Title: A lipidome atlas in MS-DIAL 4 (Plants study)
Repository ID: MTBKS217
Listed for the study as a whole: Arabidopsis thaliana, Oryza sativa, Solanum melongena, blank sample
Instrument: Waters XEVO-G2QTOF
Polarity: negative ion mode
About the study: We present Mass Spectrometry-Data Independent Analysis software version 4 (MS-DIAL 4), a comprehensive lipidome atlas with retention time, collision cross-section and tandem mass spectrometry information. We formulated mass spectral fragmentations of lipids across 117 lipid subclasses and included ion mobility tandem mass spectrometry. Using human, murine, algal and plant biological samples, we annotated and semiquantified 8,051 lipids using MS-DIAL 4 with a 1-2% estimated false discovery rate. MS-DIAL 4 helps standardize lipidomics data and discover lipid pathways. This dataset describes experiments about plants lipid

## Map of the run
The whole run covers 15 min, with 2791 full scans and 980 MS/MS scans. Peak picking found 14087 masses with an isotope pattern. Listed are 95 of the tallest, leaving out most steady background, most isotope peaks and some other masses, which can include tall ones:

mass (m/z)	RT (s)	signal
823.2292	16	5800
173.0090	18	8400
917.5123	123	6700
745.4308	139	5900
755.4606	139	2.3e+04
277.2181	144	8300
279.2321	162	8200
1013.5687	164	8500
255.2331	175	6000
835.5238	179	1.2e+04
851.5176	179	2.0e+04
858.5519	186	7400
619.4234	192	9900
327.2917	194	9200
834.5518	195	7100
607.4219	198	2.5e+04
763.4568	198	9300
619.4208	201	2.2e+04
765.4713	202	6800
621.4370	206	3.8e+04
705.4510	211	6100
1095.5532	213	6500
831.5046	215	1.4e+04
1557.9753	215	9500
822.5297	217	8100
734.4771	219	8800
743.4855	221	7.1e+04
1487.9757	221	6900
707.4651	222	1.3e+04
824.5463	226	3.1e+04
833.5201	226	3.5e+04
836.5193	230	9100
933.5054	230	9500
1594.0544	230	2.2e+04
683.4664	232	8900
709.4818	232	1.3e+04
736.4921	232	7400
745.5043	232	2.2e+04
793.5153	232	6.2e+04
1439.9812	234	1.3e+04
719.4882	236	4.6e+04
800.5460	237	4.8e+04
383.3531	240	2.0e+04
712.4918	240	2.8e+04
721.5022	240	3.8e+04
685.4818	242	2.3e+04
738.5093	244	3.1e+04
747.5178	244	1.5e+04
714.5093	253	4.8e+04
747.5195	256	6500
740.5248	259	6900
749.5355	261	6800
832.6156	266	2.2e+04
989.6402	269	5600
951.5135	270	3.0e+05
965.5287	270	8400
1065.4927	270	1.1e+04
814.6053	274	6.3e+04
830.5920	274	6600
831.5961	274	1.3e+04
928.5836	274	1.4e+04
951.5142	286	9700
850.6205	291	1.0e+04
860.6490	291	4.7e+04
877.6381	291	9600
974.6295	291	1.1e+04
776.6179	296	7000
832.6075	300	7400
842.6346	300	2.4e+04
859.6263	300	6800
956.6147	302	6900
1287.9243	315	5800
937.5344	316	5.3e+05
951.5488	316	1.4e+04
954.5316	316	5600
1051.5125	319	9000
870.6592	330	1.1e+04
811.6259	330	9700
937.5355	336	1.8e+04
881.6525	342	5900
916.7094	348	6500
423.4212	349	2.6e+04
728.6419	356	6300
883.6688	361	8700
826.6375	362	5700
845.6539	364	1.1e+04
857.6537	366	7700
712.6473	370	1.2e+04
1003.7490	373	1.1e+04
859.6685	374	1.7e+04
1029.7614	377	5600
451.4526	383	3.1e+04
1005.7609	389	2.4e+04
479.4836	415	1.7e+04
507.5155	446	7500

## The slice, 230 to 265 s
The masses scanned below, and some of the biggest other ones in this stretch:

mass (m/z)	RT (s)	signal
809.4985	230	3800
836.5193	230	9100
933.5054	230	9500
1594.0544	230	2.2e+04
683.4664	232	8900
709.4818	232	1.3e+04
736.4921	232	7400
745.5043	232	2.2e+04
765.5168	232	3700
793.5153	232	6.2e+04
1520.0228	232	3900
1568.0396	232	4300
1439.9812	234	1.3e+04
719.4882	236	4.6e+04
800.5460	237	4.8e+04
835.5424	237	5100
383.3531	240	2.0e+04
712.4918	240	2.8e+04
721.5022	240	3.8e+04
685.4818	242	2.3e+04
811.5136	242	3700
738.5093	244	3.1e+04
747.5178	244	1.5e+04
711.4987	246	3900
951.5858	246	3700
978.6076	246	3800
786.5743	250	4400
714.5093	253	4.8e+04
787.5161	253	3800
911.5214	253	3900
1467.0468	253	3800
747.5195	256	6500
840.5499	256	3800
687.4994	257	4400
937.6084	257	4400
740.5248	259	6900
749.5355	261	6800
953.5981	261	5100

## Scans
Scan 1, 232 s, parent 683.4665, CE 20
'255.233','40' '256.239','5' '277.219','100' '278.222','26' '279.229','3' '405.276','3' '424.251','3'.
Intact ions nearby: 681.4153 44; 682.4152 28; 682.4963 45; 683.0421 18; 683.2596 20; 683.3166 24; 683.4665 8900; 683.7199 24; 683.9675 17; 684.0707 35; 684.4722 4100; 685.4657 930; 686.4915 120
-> Ion formula C38H68O8P-; adduct and structure open. This scan alone may not settle the call.

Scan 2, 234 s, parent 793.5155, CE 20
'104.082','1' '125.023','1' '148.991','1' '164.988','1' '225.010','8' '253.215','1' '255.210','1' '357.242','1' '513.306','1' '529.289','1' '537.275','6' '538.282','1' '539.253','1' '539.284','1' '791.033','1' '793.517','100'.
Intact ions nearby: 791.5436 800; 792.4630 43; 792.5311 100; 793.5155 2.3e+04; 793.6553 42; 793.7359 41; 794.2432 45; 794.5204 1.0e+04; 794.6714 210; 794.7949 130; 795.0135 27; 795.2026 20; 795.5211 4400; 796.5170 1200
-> Ion formula C41H77O12S-; adduct and structure open. This scan alone may not settle the call.

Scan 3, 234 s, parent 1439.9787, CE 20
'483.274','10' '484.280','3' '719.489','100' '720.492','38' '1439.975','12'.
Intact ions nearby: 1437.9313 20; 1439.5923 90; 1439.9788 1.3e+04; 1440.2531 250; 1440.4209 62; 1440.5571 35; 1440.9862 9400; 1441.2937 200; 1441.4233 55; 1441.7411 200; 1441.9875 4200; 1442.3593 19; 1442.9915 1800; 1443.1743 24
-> Tentative composition C76H145O20P2-. Another ion of the same compound would help confirm this. Much of the strong signal is not assigned to this ion.

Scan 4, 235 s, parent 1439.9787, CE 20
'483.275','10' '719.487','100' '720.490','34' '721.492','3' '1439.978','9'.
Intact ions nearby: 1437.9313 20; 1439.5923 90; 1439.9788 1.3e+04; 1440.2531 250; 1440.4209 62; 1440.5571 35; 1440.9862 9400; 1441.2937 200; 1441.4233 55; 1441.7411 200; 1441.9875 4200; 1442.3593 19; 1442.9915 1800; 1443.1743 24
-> Tentative composition C76H145O20P2-. Another ion of the same compound would help confirm this. Much of the strong signal is not assigned to this ion.

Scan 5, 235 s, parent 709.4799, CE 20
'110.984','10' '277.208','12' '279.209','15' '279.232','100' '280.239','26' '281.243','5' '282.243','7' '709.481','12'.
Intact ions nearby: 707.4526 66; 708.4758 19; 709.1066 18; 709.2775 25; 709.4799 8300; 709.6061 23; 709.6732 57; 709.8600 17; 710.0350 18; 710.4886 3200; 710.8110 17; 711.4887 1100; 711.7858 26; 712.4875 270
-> CCCCCC=CCC=CCCCCCCCC(=O)OCC(COP(=O)(O)OC)OC(=O)CCCCCCCC=CCC=CCCCCC or a close isomer (C40H71O8P, [M-H]-). (p = 0.93). Class: Glycerophospholipids. This scan alone may not settle the call.
Candidates for C40H71O8P [M-H]-, with the chance of each:
- CCCCCC=CCC=CCCCCCCCC(=O)OCC(COP(=O)(O)OC)OC(=O)CCCCCCCC=CCC=CCCCCC (0.15)
- CCCCC=CCC=CCCCCCCCC(=O)OCC(COP(=O)(O)OCC)OC(=O)CCCCCCCC=CCC=CCCCCC (0.04)
- none of these (0.81)
Peak formulas, by exact mass:
- 709.481: C40H70O8P- precursor
- 279.232: C18H31O2-
- 279.209: C14H32O3P-

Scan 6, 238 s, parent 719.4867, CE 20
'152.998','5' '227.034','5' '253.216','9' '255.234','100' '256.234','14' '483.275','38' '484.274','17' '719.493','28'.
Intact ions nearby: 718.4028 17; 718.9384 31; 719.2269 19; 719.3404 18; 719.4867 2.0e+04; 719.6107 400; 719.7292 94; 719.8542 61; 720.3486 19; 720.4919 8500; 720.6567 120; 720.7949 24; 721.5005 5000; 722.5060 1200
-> Tentative composition C38H72O10P-.
Peak formulas, by exact mass:
- 719.493: C38H72O10P- precursor
- 255.234: C16H31O2-
- 253.216: C16H29O2-

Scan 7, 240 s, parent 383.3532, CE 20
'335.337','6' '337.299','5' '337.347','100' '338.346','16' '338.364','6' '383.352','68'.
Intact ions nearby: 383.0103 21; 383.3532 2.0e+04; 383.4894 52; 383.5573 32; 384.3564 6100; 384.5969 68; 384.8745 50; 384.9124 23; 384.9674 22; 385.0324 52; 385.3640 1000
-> Ion formula C24H47O3-; adduct and structure open. (p = 0.98). Class: Fatty Acyls. This scan alone may not settle the call.
Peak formulas, by exact mass:
- 337.347: C23H45O- (loss of CH2O2)

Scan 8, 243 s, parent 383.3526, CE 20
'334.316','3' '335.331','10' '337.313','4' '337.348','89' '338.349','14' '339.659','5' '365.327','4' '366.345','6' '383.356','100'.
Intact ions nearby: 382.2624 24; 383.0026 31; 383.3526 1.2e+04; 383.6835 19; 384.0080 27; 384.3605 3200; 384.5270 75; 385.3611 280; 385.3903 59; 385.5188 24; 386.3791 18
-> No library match. Formula candidates: C24H47O3- 0.90. If C24H47O3-: assigned ions: 337.348 C23H45O-, 335.331 C23H43O-. Neutral losses: CH2O2 to 337.348.

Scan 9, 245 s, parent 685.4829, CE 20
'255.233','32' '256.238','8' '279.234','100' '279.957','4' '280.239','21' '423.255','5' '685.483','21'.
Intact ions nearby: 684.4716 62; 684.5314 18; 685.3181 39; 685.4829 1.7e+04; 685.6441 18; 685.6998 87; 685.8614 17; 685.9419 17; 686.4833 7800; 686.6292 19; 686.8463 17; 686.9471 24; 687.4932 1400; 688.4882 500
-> Tentative composition C38H70O8P-. The call may need more than this one scan.

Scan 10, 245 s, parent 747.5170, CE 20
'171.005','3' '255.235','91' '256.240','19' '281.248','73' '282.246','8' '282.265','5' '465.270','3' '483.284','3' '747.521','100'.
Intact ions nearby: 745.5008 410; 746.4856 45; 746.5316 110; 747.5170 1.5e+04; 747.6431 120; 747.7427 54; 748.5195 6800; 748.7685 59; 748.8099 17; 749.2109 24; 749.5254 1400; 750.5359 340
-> Ion formula C40H76O10P-; adduct and structure open. This scan alone may not settle the call.

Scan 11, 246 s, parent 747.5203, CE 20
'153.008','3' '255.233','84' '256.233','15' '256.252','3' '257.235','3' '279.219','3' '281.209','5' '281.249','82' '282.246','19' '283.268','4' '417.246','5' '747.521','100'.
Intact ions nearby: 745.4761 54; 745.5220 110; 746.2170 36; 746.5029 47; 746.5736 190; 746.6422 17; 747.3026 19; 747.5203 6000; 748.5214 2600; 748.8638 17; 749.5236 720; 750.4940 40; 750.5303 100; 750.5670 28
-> Tentative composition C40H76O10P-.
Peak formulas, by exact mass:
- 747.521: C40H76O10P- precursor
- 281.249: C18H33O2-
- 255.233: C16H31O2-

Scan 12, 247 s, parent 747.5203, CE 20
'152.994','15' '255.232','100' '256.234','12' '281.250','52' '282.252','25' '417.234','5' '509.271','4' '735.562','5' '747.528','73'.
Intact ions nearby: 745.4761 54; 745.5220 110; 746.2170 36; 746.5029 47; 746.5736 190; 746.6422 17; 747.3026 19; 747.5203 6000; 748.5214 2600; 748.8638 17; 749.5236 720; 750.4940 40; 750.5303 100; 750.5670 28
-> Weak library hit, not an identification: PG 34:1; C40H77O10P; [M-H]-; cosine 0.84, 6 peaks. Formula: undetermined.

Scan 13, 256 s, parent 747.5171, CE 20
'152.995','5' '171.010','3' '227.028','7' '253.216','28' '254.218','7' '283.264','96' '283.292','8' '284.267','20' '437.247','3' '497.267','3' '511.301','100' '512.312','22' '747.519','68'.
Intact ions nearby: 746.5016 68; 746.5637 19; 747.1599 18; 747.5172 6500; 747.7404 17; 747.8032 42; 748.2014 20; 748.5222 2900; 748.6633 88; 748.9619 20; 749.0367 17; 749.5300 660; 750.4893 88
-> Lipid: PG 16:1_18:0 (C40H77O10P, [M-H]-).
Peak formulas, by exact mass:
- 747.519: C40H76O10P- precursor
- 511.301: C24H48O9P-
- 283.264: C18H35O2-
- 253.216: C16H29O2-
- 152.995: C3H6O5P-

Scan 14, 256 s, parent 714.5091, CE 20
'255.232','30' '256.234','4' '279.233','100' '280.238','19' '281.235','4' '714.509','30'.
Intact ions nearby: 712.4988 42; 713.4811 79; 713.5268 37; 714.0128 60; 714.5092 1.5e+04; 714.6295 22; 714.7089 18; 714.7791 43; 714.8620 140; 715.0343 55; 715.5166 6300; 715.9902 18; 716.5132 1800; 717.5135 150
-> C39H73NO8P-; most likely C39H74NO8P as [M-H]-. No structure assigned. (p = 1.00). Class: Glycerophospholipids.
Peak formulas, by exact mass:
- 714.509: C39H73NO8P- precursor
- 279.233: C18H31O2-
- 255.232: C16H31O2-

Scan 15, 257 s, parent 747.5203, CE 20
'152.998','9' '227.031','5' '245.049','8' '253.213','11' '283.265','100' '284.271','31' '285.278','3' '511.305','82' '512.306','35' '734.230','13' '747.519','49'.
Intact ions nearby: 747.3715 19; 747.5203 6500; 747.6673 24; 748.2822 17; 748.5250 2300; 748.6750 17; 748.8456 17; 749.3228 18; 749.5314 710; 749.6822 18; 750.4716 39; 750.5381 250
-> Tentative composition C40H76O10P-.
Peak formulas, by exact mass:
- 747.519: C40H76O10P- precursor
- 511.305: C24H48O9P-
- 283.265: C18H35O2-
- 227.031: C6H12O7P-

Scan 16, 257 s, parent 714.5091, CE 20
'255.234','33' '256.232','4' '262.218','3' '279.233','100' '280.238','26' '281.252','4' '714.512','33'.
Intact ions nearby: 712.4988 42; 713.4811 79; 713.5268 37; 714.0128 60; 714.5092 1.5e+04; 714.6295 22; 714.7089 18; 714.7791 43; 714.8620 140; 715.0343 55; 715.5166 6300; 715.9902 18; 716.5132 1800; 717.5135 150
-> C39H73NO8P-; most likely C39H74NO8P as [M-H]-. No structure assigned. (p = 1.00). Class: Glycerophospholipids.
Peak formulas, by exact mass:
- 714.512: C39H73NO8P- precursor
- 279.233: C18H31O2-
- 255.234: C16H31O2-

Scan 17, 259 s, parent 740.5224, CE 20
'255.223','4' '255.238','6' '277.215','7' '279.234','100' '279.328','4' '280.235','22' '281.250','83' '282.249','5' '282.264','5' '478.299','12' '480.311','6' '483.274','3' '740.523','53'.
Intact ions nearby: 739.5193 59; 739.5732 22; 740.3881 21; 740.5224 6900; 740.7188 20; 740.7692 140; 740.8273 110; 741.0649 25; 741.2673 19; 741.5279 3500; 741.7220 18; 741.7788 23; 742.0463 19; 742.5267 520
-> Ion formula C41H75NO8P-; adduct and structure open. This scan alone may not settle the call.

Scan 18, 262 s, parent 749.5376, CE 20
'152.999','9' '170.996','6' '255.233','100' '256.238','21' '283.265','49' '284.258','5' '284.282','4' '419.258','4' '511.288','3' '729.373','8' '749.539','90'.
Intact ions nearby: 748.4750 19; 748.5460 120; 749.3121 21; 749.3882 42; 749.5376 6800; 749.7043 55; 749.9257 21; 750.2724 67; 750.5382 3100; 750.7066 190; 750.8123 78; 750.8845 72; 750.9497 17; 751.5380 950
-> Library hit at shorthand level: PG 16:0_18:0 | C40H79O10P | [M-H]-. Belongs to phosphatidylglycerol (or its isomer BMP).
Peak formulas, by exact mass:
- 749.539: C40H78O10P- precursor
- 419.258: C21H40O6P-
- 283.265: C18H35O2-
- 255.233: C16H31O2-

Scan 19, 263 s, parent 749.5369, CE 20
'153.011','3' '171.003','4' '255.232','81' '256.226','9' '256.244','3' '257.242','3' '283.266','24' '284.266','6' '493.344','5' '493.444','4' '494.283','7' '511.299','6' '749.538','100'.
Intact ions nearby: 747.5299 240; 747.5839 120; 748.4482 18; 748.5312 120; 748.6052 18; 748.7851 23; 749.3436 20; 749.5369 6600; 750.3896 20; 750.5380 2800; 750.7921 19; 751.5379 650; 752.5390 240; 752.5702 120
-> Lipid: PG 16:0_18:0 (C40H79O10P, [M-H]-).
Peak formulas, by exact mass:
- 749.538: C40H78O10P- precursor
- 255.232: C16H31O2-

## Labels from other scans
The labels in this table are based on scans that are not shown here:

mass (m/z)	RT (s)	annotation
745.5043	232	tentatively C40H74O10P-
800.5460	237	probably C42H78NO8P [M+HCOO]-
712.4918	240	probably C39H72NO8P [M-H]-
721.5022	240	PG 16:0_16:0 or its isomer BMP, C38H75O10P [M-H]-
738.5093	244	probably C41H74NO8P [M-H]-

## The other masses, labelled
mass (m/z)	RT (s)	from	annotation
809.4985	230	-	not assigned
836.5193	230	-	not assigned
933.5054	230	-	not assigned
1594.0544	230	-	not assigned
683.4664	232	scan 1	probably C38H68O8P-
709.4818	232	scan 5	likely CCCCCC=CCC=CCCCCCCCC(=O)OCC(COP(=O)(O)OC)OC(=O)CCCCCCCC=CCC=CCCCCC or an isomer, C40H71O8P [M-H]-
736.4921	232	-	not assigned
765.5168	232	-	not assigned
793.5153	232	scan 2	probably C41H77O12S-
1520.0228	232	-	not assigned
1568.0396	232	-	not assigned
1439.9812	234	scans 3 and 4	tentatively C76H145O20P2- (the spectrum may be mixed)
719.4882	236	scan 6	tentatively C38H72O10P-
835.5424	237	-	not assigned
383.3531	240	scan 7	probably C24H47O3-
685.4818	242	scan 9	tentatively C38H70O8P-
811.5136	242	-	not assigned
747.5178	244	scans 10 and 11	probably C40H76O10P-
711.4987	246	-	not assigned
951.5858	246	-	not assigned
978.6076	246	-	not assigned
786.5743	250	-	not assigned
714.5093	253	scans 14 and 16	probably C39H74NO8P [M-H]-
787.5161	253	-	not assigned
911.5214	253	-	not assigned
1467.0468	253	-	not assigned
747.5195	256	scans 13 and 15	PG 16:1_18:0 or its isomer BMP, C40H77O10P [M-H]-
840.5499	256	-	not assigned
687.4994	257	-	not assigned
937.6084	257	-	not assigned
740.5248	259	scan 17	probably C41H75NO8P-
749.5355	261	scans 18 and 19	putatively PG 16:0_18:0 or its isomer BMP, C40H79O10P [M-H]-
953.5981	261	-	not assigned